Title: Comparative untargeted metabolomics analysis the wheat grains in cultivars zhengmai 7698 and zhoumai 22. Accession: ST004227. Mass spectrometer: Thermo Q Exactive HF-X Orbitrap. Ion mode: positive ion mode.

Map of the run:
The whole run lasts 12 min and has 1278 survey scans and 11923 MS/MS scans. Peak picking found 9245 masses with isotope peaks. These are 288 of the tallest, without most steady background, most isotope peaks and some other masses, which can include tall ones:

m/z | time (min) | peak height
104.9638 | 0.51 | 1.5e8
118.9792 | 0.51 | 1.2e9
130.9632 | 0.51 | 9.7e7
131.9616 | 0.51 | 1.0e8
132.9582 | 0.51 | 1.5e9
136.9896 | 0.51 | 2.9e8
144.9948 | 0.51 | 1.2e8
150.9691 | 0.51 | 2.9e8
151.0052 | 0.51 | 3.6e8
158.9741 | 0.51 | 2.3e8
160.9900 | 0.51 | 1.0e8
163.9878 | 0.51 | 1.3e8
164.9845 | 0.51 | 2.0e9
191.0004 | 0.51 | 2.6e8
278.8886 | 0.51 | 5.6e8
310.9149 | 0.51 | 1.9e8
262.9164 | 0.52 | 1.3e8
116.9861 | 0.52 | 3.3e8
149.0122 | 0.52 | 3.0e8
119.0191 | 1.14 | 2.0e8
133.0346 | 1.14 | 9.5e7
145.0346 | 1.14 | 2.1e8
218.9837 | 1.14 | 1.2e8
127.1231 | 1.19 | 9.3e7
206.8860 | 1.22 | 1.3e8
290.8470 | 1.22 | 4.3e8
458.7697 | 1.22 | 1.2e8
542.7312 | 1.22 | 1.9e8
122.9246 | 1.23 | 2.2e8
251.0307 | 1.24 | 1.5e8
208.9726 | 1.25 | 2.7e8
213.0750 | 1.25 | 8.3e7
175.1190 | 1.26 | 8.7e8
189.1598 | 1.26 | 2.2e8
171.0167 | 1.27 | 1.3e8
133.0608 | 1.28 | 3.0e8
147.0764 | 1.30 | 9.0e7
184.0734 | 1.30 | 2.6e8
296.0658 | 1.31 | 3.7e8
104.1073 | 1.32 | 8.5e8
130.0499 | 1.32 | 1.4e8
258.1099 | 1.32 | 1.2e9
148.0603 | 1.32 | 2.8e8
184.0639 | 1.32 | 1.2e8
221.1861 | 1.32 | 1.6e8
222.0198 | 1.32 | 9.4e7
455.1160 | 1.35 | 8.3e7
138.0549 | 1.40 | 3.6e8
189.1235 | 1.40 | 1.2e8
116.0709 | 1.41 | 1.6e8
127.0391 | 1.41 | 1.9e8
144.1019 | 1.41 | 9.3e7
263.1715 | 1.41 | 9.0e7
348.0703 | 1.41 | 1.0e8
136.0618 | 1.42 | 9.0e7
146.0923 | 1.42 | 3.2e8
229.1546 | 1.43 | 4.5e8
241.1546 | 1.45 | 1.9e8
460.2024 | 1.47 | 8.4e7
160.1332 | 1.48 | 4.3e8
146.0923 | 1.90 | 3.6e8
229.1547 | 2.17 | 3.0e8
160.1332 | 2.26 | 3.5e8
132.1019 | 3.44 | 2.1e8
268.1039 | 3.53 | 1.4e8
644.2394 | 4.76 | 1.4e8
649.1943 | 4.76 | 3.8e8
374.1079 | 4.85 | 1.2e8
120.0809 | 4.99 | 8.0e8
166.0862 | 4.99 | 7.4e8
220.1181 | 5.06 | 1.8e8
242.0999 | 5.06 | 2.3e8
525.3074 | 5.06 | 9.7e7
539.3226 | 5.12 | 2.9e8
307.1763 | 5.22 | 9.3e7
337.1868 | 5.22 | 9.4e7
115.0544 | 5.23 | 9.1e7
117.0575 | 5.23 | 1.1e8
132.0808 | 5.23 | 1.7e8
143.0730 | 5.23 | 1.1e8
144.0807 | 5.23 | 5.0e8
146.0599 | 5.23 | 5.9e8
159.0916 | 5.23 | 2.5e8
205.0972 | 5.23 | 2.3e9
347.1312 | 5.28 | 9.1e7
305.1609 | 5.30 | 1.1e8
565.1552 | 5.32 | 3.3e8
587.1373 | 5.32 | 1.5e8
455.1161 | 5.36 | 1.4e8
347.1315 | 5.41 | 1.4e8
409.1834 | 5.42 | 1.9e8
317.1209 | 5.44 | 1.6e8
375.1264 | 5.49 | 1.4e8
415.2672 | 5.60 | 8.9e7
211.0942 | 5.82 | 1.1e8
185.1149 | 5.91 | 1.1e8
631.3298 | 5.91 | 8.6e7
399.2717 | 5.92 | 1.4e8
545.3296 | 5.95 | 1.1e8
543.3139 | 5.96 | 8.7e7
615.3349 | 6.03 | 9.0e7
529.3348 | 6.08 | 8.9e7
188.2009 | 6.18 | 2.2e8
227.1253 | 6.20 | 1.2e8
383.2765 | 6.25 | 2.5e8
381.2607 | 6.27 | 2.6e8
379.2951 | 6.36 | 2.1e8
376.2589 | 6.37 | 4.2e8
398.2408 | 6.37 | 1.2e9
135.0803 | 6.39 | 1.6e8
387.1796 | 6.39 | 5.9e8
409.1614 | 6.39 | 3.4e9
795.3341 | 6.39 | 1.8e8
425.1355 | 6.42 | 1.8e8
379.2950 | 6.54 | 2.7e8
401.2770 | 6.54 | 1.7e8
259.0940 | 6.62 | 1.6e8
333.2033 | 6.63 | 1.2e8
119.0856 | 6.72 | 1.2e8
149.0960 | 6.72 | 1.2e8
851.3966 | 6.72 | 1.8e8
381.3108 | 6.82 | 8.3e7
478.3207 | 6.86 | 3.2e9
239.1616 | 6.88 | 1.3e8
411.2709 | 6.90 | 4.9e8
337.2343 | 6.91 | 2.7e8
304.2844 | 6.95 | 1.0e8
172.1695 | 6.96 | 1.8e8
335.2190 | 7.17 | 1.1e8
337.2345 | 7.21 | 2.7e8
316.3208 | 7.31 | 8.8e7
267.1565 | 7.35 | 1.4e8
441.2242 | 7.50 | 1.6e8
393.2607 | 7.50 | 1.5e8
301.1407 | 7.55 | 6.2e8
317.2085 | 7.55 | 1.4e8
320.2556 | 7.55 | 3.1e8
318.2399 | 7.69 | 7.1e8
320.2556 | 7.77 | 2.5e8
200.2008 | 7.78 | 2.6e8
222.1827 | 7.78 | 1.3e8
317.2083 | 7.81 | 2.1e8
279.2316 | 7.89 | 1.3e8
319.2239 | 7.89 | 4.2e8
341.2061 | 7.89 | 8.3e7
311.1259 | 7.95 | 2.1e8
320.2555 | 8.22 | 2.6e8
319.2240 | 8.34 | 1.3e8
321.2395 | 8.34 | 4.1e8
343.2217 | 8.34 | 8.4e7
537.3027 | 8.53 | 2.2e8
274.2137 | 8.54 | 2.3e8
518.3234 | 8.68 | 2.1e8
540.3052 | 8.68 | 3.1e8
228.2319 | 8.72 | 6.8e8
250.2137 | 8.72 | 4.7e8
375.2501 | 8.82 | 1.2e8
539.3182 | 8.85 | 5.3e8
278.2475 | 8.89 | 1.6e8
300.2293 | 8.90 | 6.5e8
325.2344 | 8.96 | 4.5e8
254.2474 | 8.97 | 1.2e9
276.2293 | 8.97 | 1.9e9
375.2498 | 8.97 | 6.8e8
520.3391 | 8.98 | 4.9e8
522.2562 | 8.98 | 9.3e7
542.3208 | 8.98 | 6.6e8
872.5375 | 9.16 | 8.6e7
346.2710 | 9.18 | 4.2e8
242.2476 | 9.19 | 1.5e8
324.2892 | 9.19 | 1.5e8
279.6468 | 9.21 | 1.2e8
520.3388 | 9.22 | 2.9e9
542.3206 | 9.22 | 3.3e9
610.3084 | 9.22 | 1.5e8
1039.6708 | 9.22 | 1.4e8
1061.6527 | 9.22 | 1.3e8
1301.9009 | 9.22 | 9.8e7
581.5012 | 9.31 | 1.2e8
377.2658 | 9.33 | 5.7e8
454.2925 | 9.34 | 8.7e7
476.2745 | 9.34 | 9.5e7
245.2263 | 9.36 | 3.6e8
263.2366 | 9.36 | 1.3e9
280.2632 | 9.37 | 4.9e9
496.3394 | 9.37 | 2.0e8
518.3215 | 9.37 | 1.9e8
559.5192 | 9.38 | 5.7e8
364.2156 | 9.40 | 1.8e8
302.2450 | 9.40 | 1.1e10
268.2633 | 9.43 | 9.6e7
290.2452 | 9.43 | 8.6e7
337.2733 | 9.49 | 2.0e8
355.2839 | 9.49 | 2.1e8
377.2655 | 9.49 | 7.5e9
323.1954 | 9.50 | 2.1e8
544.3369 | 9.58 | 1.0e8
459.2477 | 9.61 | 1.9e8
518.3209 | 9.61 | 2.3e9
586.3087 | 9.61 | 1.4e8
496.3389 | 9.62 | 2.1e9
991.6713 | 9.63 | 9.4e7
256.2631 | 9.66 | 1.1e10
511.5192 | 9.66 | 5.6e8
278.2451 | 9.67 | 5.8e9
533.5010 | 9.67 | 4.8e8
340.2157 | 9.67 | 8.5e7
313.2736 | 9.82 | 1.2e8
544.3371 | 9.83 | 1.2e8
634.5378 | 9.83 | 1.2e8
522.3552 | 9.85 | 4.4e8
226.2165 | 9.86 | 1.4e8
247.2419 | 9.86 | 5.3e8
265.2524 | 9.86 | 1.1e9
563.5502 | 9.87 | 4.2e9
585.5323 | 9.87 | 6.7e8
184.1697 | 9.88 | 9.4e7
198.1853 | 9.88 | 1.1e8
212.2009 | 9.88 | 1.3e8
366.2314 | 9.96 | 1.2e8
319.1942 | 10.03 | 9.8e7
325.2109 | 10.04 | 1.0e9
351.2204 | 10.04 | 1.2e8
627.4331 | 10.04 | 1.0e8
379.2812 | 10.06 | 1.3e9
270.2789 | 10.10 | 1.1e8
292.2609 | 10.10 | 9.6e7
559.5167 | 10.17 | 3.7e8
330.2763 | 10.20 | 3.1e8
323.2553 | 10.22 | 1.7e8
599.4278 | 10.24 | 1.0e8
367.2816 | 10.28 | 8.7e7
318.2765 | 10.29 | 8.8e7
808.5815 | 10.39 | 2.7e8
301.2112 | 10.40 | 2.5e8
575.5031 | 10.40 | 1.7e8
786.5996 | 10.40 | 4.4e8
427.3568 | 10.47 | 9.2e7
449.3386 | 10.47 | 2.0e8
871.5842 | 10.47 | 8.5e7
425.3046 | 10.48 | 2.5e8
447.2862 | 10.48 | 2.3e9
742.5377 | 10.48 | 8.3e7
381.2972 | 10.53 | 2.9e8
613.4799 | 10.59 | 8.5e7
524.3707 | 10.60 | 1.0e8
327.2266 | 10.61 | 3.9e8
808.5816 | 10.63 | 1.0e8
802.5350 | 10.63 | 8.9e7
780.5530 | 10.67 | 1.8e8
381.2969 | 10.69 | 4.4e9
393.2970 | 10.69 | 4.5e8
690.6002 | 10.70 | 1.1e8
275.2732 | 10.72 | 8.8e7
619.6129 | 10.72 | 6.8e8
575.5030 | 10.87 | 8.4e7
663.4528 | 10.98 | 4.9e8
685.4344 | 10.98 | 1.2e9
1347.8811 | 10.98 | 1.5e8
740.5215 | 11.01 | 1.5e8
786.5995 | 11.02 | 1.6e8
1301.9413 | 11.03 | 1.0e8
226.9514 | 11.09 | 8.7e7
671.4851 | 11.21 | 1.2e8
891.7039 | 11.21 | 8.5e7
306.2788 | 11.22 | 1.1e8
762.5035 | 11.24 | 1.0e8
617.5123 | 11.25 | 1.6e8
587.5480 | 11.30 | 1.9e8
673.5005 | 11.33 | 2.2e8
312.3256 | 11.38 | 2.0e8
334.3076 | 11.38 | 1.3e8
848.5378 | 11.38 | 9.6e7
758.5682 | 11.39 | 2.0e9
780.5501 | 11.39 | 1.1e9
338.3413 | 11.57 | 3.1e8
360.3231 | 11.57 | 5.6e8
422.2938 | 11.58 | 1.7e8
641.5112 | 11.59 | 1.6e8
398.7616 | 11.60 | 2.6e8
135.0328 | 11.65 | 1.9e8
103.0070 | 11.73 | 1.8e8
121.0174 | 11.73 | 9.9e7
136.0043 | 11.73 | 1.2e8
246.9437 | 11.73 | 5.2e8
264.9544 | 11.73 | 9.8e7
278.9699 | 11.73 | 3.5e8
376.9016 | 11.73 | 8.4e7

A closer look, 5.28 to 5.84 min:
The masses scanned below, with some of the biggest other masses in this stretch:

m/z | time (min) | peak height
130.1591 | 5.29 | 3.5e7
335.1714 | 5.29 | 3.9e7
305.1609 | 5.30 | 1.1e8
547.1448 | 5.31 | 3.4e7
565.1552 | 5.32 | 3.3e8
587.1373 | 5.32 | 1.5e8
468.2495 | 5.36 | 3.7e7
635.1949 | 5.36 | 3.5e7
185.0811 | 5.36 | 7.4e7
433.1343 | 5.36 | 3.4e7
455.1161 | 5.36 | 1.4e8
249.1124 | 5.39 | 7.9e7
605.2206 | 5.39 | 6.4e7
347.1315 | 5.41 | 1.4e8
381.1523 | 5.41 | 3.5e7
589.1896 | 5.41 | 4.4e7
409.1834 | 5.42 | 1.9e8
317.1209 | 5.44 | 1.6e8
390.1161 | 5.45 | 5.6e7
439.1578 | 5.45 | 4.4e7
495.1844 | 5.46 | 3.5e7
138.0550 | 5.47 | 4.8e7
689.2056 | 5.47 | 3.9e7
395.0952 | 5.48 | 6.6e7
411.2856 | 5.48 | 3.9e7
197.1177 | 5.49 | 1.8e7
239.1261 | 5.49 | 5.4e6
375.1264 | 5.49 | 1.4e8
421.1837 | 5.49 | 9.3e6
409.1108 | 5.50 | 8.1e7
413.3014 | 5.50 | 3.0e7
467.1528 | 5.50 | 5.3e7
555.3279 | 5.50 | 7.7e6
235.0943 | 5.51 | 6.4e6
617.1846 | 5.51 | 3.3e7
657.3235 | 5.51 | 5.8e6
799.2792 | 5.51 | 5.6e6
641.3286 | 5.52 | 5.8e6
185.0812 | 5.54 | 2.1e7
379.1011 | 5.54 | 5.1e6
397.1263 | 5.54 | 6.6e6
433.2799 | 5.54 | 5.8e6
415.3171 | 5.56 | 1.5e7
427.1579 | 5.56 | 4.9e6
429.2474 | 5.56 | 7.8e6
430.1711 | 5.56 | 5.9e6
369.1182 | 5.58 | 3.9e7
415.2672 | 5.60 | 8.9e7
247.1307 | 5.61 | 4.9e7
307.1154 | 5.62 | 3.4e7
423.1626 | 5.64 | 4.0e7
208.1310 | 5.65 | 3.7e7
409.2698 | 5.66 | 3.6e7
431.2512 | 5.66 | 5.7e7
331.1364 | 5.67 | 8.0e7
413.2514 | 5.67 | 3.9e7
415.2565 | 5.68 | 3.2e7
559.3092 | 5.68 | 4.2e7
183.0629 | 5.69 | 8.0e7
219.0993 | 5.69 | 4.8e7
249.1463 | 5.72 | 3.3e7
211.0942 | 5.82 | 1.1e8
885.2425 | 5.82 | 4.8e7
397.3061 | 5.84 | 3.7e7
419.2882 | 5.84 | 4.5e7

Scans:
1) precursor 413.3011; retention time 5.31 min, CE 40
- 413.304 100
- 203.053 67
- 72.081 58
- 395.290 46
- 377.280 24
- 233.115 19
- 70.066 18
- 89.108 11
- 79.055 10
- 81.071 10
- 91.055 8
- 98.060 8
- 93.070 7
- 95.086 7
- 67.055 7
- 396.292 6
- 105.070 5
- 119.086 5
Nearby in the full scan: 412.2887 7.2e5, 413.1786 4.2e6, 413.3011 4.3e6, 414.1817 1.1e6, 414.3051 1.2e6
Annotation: Best ion formula, uncertain: C22H41N2O5+. This spectrum alone may not be enough to confirm it. The spectrum may be mixed.
Peak assignments:
67.055 C5H7+
70.066 C4H8N+
72.081 C4H10N+
79.055 C6H7+
81.071 C6H9+
89.108 C4H13N2+
91.055 C7H7+
93.070 C7H9+
95.086 C7H11+
98.060 C5H8NO+
105.070 C8H9+
119.086 C9H11+
233.115 C9H17N2O5+
377.280 C22H37N2O3+ (2 H2O lost)
395.290 C22H39N2O4+ (H2O lost)
413.304 C22H41N2O5+ precursor

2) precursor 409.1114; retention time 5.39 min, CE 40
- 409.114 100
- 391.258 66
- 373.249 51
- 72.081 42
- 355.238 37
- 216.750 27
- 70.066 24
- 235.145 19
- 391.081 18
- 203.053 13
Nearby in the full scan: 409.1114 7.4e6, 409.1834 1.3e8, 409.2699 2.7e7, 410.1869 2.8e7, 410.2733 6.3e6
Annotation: Low-mass fragments fit 72.081 C4H10N+, 70.066 C4H8N+. Commonly read as 70.066 (proline immonium), though other structures fit. The spectrum may be mixed.

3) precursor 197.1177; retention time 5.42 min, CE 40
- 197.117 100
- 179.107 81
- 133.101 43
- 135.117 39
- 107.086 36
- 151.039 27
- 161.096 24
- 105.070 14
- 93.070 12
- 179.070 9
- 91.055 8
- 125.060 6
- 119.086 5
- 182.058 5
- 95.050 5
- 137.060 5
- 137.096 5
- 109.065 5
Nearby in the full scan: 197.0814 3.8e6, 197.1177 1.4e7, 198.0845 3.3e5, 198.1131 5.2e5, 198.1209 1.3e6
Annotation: Level 2: Loliolide | C11H16O3 | [M+H]+ | CC1(C)CC(O)CC2(C)OC(=O)C=C12.
Peak assignments:
91.055 C7H7+
93.070 C7H9+
95.050 C6H7O+
105.070 C8H9+ (C3H8O3 lost)
107.086 C8H11+ (C3H6O3 lost)
109.065 C7H9O+ (C4H8O2 lost)
119.086 C9H11+ (C2H6O3 lost)
133.101 C10H13+ (CH2O2 + H2O lost)
135.117 C10H15+ (CH2O3 lost)
137.060 C8H9O2+ (C3H8O lost)
137.096 C9H13O+ (C2H4O2 lost)
161.096 C11H13O+ (2 H2O lost)
179.107 C11H15O2+ (H2O lost)
197.117 C11H17O3+ precursor

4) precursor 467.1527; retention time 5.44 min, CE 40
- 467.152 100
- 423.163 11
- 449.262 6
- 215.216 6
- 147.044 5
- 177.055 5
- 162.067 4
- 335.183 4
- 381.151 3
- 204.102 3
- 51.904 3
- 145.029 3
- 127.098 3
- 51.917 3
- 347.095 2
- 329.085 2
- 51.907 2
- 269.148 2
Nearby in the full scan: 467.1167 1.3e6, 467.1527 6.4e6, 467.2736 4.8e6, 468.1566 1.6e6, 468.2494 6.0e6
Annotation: Mass differences fit CO2 to 423.163. Low-mass fragments fit 127.098 C5H11N4+. The spectrum may be mixed.

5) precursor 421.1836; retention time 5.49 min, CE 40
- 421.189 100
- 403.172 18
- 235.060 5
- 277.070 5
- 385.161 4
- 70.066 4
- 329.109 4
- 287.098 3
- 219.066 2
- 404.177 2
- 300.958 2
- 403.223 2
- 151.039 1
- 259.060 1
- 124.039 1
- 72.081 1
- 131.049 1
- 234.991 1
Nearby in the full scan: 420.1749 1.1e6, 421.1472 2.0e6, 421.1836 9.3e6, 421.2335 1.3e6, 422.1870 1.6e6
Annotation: Low-mass fragments fit 72.081 C4H10N+, 70.066 C4H8N+. Commonly read as 70.066 (proline immonium), though other structures fit.

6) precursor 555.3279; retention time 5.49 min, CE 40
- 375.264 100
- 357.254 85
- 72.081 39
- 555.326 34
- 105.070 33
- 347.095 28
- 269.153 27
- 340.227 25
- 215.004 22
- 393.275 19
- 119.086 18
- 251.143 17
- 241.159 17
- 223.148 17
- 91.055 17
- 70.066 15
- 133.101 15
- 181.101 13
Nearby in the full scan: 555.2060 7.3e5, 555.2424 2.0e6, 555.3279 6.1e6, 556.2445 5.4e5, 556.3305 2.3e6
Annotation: Formula candidates: C28H47N2O9+, score 0.89. Top candidate: [M+H]+ of C28H46N2O9. Under C28H47N2O9+: fragment formulas: 393.275 C22H37N2O4+, 375.264 C22H35N2O3+, 357.254 C22H33N2O2+, 269.153 C18H21O2+, 251.143 C18H19O+, 241.159 C17H21O+, 223.148 C17H19+, 181.101 C14H13+, 133.101 C10H13+, 119.086 C9H11+, 105.070 C8H9+, 91.055 C7H7+, 72.081 C4H10N+, 70.066 C4H8N+. Mass differences fit C6H10O5 to 393.275, C6H12O6 to 375.264.

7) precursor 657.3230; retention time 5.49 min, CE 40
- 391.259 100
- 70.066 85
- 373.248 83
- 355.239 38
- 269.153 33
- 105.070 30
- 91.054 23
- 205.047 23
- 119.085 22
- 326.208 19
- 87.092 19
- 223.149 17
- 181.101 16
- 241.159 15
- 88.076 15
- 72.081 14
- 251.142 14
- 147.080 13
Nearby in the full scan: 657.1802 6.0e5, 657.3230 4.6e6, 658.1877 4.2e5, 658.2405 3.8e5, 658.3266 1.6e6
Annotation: Low-mass fragments fit 119.085 C9H11+, 105.070 C8H9+, 91.054 C7H7+, 88.076 C4H10NO+, 87.092 C4H11N2+, 72.081 C4H10N+, 70.066 C4H8N+. Commonly read as 91.054 (benzyl or tropylium), 70.066 (proline immonium), though other structures fit.

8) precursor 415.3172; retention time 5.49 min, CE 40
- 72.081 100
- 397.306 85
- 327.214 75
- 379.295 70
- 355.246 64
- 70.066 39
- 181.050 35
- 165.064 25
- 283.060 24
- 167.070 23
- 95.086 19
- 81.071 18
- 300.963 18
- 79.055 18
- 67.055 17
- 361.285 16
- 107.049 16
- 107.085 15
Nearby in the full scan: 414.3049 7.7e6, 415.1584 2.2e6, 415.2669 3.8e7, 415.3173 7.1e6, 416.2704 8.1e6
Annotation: Best ion formula, uncertain: C22H43N2O5+. Another ion of the same compound would help confirm this. The spectrum may be mixed.
Peak assignments:
67.055 C5H7+
70.066 C4H8N+
72.081 C4H10N+
79.055 C6H7+
81.071 C6H9+
95.086 C7H11+
107.049 C7H7O+
107.085 C8H11+
167.070 C9H11O3+
181.050 C9H9O4+
361.285 C22H37N2O2+ (3 H2O lost)
379.295 C22H39N2O3+ (2 H2O lost)
397.306 C22H41N2O4+ (H2O lost)

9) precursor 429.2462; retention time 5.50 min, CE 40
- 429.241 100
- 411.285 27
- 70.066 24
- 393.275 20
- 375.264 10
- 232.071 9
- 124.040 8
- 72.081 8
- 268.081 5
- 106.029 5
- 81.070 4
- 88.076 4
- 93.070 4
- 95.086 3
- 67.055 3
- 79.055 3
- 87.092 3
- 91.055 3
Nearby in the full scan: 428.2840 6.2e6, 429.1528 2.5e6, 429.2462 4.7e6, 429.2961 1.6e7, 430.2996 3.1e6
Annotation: Low-mass fragments fit 124.040 C6H6NO2+, 95.086 C7H11+, 93.070 C7H9+, 91.055 C7H7+, 88.076 C4H10NO+, 87.092 C4H11N2+, 81.070 C6H9+, 79.055 C6H7+, 72.081 C4H10N+, 70.066 C4H8N+, 67.055 C5H7+. Commonly read as 70.066 (proline immonium), though other structures fit. The spectrum may be mixed.

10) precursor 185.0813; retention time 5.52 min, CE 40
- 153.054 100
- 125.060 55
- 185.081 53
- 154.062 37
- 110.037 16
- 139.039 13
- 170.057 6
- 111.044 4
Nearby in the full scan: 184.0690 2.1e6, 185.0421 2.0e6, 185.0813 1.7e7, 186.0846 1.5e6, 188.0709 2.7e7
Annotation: Neutral formula C9H12O4 ([M+H]+); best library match 3,4,5-Trimethoxyphenol, SMILES COc1cc(O)cc(OC)c1OC.
Peak assignments:
110.037 C6H6O2+•
111.044 C6H7O2+ (C3H6O2 lost)
125.060 C7H9O2+ (C2H4O2 lost)
139.039 C7H7O3+ (C2H6O lost)
153.054 C8H9O3+ (CH4O lost)
154.062 C8H10O3+•
185.081 C9H13O4+ precursor

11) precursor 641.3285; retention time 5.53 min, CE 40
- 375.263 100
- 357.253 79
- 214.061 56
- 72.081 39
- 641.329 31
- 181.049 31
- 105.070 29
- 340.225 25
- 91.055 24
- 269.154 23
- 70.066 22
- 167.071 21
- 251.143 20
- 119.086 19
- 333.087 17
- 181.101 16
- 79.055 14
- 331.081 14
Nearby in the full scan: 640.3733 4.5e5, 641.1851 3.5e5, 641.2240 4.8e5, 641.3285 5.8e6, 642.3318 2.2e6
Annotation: Best ion formula, uncertain: C32H45N6O8+. This spectrum alone may not be enough to confirm it.
Peak assignments:
70.066 C4H8N+
72.081 C4H10N+
79.055 C6H7+
91.055 C7H7+
105.070 C8H9+
119.086 C9H11+
167.071 C9H11O3+
181.049 C9H9O4+
181.101 C14H13+
214.061 C11H8N3O2+
251.143 C18H19O+
269.154 C18H21O2+
333.087 C19H13N2O4+
340.225 C17H30N3O4+
641.329 C32H45N6O8+ precursor

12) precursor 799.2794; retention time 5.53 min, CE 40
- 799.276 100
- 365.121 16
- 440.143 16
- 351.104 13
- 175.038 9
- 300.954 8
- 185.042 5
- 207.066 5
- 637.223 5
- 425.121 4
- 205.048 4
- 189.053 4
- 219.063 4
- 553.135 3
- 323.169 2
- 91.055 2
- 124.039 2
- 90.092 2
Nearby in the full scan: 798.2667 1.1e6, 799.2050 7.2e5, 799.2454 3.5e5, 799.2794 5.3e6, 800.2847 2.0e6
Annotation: Low-mass fragments fit 91.055 C7H7+, 90.092 C4H12NO+.

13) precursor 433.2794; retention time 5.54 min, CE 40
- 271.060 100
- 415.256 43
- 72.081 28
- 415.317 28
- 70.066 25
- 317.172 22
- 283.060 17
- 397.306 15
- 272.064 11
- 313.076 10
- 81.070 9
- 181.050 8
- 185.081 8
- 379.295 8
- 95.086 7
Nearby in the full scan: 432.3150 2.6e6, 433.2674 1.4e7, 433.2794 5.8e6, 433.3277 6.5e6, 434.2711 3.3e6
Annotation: Low-mass fragments fit 95.086 C7H11+, 81.070 C6H9+, 72.081 C4H10N+, 70.066 C4H8N+. Commonly read as 70.066 (proline immonium), though other structures fit. The spectrum may be mixed.

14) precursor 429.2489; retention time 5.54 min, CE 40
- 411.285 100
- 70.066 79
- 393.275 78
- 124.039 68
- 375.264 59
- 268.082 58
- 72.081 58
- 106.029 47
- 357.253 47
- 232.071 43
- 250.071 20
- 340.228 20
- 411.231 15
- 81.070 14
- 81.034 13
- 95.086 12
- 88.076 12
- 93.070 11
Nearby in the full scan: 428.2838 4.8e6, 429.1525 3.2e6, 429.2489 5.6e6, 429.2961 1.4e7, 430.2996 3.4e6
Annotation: Mass differences fit HCl to 393.275. Low-mass fragments fit 124.039 C6H6NO2+, 95.086 C7H11+, 93.070 C7H9+, 88.076 C4H10NO+, 81.070 C6H9+, 81.034 C5H5O+, 72.081 C4H10N+, 70.066 C4H8N+. Commonly read as 70.066 (proline immonium), though other structures fit. The spectrum may be mixed.

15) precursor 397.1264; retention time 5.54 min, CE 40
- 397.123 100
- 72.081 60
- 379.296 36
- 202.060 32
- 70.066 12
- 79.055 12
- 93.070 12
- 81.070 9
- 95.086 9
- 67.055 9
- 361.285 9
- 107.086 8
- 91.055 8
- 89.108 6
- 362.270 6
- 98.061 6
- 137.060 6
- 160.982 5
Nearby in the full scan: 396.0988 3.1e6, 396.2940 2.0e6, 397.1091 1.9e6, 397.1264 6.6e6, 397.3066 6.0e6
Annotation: Low-mass fragments fit 107.086 C8H11+, 98.061 C5H8NO+, 95.086 C7H11+, 93.070 C7H9+, 91.055 C7H7+, 89.108 C4H13N2+, 81.070 C6H9+, 79.055 C6H7+, 72.081 C4H10N+, 70.066 C4H8N+, 67.055 C5H7+. Commonly read as 70.066 (proline immonium), though other structures fit. The spectrum may be mixed.

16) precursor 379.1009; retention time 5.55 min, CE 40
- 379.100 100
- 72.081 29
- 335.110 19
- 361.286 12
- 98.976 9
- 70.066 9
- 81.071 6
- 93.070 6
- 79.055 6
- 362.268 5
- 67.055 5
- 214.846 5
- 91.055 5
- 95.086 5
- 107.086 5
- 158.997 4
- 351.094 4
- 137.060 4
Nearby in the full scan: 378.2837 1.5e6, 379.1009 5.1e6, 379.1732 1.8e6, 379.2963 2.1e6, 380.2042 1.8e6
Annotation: Low-mass fragments fit 107.086 C8H11+, 95.086 C7H11+, 93.070 C7H9+, 91.055 C7H7+, 81.071 C6H9+, 79.055 C6H7+, 72.081 C4H10N+, 70.066 C4H8N+, 67.055 C5H7+. Commonly read as 91.055 (benzyl or tropylium), 70.066 (proline immonium), though other structures fit. The spectrum may be mixed.

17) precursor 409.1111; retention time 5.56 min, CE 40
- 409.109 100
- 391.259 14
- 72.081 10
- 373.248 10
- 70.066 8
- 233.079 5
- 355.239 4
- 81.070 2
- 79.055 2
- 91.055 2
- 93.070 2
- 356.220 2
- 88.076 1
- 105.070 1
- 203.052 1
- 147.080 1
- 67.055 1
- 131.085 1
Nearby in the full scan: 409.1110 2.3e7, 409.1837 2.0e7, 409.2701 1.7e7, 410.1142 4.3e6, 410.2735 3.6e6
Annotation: Mass differences fit C6H8O6 to 233.079. Low-mass fragments fit 105.070 C8H9+, 93.070 C7H9+, 91.055 C7H7+, 88.076 C4H10NO+, 81.070 C6H9+, 79.055 C6H7+, 72.081 C4H10N+, 70.066 C4H8N+, 67.055 C5H7+. Commonly read as 70.066 (proline immonium), though other structures fit. The spectrum may be mixed.

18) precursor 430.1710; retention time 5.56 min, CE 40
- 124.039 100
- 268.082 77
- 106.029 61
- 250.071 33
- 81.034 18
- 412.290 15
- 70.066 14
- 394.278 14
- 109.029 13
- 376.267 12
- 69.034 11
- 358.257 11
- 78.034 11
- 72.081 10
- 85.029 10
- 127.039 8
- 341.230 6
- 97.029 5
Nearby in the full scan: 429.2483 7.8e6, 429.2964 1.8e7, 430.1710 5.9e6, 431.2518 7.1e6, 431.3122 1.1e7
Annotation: Ion C19H28NO10+, likely [M+H]+ of C19H27NO10; structure open. The spectrum may be mixed.
Peak assignments:
69.034 C4H5O+
70.066 C4H8N+
72.081 C4H10N+
78.034 C5H4N+
81.034 C5H5O+
85.029 C4H5O2+
97.029 C5H5O2+
106.029 C6H4NO+
109.029 C6H5O2+
124.039 C6H6NO2+
127.039 C6H7O3+
250.071 C12H12NO5+
268.082 C12H14NO6+

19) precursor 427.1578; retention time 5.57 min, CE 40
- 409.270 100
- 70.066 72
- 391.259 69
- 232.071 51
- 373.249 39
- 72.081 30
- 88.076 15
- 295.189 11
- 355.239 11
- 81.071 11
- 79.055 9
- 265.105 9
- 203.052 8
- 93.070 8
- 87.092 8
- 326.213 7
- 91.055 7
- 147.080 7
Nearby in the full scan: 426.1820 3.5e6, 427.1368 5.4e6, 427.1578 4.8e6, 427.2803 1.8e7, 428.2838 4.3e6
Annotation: Low-mass fragments fit 93.070 C7H9+, 91.055 C7H7+, 88.076 C4H10NO+, 87.092 C4H11N2+, 81.071 C6H9+, 79.055 C6H7+, 72.081 C4H10N+, 70.066 C4H8N+. Commonly read as 70.066 (proline immonium), though other structures fit. The spectrum may be mixed.

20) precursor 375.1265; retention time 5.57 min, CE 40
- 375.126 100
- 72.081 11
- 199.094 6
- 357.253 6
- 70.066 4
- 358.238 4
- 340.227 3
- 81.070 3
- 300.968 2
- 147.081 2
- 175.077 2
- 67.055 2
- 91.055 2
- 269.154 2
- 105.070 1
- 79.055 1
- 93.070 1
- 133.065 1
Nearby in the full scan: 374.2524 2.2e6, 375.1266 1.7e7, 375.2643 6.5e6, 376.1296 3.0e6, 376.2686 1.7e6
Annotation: Mass differences fit C6H8O6 to 199.094. Low-mass fragments fit 105.070 C8H9+, 93.070 C7H9+, 91.055 C7H7+, 81.070 C6H9+, 79.055 C6H7+, 72.081 C4H10N+, 70.066 C4H8N+, 67.055 C5H7+. Commonly read as 91.055 (benzyl or tropylium), 70.066 (proline immonium), though other structures fit.

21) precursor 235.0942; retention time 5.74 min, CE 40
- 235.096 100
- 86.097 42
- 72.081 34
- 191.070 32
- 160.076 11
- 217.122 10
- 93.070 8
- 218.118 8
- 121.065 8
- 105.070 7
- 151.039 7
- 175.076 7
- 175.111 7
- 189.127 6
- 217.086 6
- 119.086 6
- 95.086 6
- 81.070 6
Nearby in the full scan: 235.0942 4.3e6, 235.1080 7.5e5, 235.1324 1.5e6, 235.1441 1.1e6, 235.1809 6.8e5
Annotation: Low-mass fragments fit 121.065 C8H9O+, 119.086 C9H11+, 105.070 C8H9+, 95.086 C7H11+, 93.070 C7H9+, 86.097 C5H12N+, 81.070 C6H9+, 72.081 C4H10N+. Commonly read as 86.097 (leucine or isoleucine immonium), though other structures fit. The spectrum may be mixed.

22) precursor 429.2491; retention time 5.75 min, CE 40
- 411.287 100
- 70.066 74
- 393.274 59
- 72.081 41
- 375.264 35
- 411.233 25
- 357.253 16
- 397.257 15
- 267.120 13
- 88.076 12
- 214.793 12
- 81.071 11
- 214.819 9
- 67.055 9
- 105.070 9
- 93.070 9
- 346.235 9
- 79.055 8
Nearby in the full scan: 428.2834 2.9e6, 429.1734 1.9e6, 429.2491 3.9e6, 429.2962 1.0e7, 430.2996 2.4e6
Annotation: Mass differences fit HCl to 393.274. Low-mass fragments fit 105.070 C8H9+, 93.070 C7H9+, 88.076 C4H10NO+, 81.071 C6H9+, 79.055 C6H7+, 72.081 C4H10N+, 70.066 C4H8N+, 67.055 C5H7+. Commonly read as 70.066 (proline immonium), though other structures fit. The spectrum may be mixed.

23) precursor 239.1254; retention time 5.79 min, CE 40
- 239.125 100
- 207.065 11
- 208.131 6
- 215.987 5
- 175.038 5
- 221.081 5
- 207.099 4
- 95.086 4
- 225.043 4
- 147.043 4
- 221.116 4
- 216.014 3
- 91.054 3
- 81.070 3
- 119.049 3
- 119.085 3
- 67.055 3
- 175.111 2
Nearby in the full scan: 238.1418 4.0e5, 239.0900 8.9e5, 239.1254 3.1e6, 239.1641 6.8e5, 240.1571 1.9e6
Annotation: Composition C11H20NaO4+; not identified further. Another ion of the same compound would help confirm this.

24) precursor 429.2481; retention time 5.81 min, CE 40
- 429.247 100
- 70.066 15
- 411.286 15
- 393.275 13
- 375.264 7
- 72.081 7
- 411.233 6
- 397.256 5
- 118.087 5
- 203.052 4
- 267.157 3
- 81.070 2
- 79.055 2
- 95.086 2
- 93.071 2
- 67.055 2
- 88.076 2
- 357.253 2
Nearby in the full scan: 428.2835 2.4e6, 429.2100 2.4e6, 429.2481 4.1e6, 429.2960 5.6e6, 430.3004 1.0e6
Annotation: Low-mass fragments fit 118.087 C5H12NO2+, 95.086 C7H11+, 93.071 C7H9+, 88.076 C4H10NO+, 81.070 C6H9+, 79.055 C6H7+, 72.081 C4H10N+, 70.066 C4H8N+, 67.055 C5H7+. Commonly read as 70.066 (proline immonium), though other structures fit. The spectrum may be mixed.

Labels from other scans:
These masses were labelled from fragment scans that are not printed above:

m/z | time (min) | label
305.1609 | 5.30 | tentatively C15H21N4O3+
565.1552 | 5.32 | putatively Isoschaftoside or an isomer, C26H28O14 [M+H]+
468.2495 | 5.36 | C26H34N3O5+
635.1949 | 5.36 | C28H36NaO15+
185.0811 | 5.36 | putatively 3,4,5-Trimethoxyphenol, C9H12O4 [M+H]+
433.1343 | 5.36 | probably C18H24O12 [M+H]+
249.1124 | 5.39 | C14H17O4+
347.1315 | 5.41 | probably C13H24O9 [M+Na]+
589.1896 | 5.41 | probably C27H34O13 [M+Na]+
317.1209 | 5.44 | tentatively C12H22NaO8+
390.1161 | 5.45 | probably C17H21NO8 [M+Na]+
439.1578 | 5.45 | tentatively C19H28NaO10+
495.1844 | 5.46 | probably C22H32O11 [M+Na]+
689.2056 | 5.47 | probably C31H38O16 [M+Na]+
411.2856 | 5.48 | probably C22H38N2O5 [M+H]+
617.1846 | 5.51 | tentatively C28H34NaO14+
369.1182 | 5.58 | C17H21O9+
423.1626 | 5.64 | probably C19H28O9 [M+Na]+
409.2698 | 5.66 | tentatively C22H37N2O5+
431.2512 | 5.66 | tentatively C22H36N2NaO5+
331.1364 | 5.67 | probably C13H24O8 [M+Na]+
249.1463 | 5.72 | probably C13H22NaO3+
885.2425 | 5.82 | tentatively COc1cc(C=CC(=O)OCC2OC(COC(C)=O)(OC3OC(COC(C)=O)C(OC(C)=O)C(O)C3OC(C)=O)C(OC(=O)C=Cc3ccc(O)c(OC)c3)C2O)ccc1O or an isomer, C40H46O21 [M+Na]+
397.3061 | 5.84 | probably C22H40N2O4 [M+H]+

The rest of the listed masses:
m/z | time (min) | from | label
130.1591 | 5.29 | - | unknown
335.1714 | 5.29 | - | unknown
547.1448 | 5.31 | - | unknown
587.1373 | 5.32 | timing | probably [M+Na]+ of the molecule that gives 565.1552 (putatively Isoschaftoside or an isomer)
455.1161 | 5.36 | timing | probably [M+Na]+ of the molecule that gives 433.1343 (C18H24O12)
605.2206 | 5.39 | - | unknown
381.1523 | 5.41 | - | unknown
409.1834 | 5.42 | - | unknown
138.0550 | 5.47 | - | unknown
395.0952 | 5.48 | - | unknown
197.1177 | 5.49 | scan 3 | putatively Loliolide, C11H16O3 [M+H]+
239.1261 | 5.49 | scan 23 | probably C11H20NaO4+
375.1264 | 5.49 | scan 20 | unknown
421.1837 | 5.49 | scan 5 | unknown
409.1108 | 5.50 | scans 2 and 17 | unknown
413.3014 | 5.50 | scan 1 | tentatively C22H41N2O5+ (the spectrum may be mixed)
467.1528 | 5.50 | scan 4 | unknown
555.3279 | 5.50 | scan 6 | unknown
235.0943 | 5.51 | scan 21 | unknown
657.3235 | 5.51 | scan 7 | unknown
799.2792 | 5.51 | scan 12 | unknown
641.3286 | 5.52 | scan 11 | tentatively C32H45N6O8+
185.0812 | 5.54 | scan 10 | putatively 3,4,5-Trimethoxyphenol, C9H12O4 [M+H]+
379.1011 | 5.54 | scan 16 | unknown
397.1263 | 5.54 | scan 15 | unknown
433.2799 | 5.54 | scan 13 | unknown
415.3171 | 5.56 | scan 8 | tentatively C22H43N2O5+ (the spectrum may be mixed)
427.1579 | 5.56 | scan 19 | unknown
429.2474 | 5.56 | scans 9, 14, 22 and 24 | unknown
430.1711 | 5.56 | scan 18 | probably C19H27NO10 [M+H]+ (the spectrum may be mixed)
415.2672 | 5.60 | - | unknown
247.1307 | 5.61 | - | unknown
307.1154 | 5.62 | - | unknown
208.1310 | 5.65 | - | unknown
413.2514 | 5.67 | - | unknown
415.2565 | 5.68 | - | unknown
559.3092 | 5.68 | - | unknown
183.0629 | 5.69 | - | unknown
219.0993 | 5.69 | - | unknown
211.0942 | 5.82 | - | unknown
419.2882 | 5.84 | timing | probably [M+Na]+ of the molecule that gives 397.3061 (C22H40N2O4)

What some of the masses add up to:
- At 5.32 min, 2 masses probably come from one molecule, putatively Isoschaftoside or an isomer (C26H28O14): 565.1552 [M+H]+ and 587.1373 [M+Na]+.
- At 5.36 min, 2 masses probably come from one molecule, C18H24O12: 433.1343 [M+H]+ and 455.1161 [M+Na]+.
- At 5.84 min, 2 masses probably come from one molecule, C22H40N2O4: 397.3061 [M+H]+ and 419.2882 [M+Na]+.